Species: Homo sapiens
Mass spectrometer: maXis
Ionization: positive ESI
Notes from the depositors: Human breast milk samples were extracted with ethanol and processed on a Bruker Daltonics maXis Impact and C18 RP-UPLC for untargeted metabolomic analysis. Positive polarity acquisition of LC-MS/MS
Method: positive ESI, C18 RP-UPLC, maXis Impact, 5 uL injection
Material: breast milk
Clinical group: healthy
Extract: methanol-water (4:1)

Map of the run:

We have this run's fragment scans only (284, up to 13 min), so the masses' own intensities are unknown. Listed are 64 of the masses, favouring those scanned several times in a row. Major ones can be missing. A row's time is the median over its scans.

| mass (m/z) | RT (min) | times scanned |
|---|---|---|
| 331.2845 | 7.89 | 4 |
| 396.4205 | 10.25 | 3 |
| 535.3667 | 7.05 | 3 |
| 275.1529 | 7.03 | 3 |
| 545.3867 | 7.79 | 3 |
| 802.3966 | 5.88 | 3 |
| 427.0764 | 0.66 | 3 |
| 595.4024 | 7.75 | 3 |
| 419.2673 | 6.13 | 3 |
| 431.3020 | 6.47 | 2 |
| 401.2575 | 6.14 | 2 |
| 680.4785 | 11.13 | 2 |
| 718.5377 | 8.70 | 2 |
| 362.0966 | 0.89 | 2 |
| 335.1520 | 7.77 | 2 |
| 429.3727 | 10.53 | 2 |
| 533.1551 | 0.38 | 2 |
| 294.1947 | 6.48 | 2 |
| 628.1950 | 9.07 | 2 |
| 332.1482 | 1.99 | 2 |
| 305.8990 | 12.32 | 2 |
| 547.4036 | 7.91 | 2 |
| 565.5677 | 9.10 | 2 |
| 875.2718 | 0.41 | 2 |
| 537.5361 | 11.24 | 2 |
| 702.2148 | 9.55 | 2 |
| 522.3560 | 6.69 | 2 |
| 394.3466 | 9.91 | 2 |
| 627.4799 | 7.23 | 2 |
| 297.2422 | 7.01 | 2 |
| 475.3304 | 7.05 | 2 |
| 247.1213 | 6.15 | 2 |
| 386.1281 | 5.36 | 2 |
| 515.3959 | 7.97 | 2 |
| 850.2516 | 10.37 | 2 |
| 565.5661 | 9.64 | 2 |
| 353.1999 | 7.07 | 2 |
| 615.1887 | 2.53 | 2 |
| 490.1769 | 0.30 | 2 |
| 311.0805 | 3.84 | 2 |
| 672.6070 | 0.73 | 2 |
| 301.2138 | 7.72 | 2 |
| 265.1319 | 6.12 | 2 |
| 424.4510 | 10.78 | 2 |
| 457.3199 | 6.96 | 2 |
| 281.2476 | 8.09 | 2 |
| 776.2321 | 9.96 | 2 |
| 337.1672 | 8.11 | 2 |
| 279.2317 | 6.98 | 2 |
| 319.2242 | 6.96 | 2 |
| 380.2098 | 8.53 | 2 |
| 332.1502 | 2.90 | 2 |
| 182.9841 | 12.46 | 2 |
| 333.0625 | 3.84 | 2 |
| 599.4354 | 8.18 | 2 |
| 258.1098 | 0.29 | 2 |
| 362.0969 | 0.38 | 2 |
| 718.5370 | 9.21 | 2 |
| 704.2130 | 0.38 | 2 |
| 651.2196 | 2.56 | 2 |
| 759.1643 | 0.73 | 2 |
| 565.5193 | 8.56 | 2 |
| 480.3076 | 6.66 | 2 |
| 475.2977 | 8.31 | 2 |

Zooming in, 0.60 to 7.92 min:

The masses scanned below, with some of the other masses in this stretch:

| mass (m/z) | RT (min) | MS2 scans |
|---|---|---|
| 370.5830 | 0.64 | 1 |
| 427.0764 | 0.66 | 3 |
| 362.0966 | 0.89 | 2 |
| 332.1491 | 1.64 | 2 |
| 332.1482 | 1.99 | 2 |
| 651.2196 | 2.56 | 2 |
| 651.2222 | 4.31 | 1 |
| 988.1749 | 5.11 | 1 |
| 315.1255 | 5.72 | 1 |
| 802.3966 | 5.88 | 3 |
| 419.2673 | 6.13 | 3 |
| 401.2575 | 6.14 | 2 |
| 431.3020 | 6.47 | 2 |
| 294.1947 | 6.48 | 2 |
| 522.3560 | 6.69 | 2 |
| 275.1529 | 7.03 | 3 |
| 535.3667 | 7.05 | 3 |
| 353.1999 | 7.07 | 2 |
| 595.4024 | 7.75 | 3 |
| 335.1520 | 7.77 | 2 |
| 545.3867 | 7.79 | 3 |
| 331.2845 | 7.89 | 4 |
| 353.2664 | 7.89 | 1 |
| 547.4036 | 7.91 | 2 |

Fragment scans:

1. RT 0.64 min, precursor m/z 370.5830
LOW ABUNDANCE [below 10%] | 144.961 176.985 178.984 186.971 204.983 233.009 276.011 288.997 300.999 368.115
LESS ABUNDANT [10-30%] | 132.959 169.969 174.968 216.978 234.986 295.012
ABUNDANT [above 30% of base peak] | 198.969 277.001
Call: Reads as inorganic or metal-containing ion.

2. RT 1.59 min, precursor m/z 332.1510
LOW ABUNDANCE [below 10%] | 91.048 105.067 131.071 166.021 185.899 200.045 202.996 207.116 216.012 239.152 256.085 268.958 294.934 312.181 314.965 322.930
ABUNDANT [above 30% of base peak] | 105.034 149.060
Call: Likely Diethylene glycol dibenzoate, O=C(OCCOCCOC(=O)c1ccccc1)c1ccccc1 (C18H18O5, [M+NH4]+). This scan alone may not settle the call.
Possible structures for C18H18O5 [M+NH4]+ (probability):
  Diethylene glycol dibenzoate, O=C(OCCOCCOC(=O)c1ccccc1)c1ccccc1, p=80%
  not listed, p=20%
Annotated peaks:
  105.034 C7H5O+ benzoyl
  131.071 C6H11O3+
  149.060 C9H9O2+

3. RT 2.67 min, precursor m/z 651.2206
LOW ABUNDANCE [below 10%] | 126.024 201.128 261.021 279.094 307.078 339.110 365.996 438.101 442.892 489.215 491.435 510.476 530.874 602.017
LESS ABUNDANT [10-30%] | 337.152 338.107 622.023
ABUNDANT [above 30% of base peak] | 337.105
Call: Ion formula probably C36H36NaO10+.
Annotated peaks:
  201.128 C14H17O+
  261.021 C7H10NaO9+
  307.078 C13H16NaO7+
  337.105 C18H18NaO5+

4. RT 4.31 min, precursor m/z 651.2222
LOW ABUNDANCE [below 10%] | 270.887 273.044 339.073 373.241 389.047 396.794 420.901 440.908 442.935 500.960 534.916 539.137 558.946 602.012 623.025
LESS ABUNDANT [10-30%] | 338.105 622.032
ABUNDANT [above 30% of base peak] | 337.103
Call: Ion formula probably C36H36NaO10+. This scan alone may not settle the call.
Annotated peaks:
  337.103 C18H18NaO5+
  339.073 C15H15O9+
  389.047 C16H14NaO10+

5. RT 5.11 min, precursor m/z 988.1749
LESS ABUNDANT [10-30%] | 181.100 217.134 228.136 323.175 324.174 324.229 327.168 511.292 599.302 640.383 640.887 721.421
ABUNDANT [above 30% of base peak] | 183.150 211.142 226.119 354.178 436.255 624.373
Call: No formula scored well. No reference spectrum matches.

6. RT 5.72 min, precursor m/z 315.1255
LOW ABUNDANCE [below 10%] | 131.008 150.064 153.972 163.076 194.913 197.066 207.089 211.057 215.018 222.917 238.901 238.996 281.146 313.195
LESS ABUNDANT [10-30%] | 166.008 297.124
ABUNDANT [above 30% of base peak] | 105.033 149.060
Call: Formula candidates: C15H23O5S+, score 0.11. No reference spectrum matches.

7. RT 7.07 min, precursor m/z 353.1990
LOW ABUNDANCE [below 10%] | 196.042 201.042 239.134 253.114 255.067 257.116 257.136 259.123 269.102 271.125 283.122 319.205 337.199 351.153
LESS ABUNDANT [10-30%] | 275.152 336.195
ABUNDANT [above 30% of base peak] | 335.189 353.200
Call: Losses from the precursor: H2O to 335.189, C6H6 to 275.152. Formula candidates: C19H30ClN2O2+, score 0.13. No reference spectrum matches.

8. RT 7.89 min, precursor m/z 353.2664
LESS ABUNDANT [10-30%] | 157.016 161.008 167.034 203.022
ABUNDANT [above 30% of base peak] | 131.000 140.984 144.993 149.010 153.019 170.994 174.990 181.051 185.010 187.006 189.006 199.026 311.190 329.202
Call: The ion is C19H38NaO4+. Another ion of the same compound would help confirm this. Some main peaks are unassigned, so the spectrum may be mixed.

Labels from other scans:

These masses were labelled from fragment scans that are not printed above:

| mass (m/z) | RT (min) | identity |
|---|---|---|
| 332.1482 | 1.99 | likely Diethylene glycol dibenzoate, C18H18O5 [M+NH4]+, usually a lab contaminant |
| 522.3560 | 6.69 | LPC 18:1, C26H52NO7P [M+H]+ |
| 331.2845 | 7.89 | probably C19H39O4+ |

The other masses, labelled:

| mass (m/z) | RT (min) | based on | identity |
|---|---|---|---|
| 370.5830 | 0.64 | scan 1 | probably an inorganic or metal-containing ion |
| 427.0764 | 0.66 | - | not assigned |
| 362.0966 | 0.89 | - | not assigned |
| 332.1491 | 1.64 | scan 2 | likely Diethylene glycol dibenzoate, C18H18O5 [M+NH4]+, usually a lab contaminant |
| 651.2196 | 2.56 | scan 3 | tentatively C36H36NaO10+ |
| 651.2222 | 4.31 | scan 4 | tentatively C36H36NaO10+ |
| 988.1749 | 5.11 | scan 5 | not assigned |
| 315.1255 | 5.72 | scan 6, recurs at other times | not assigned (perhaps background, or a peak's tail) |
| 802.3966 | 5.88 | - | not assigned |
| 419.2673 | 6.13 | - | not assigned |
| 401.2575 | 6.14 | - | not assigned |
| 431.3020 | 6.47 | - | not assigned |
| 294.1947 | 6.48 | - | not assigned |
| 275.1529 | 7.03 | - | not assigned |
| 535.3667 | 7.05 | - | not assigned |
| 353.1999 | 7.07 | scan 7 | not assigned |
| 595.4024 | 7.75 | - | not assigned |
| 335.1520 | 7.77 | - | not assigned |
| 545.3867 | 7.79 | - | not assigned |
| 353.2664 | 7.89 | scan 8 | probably C19H38NaO4+ (the spectrum may be mixed) |
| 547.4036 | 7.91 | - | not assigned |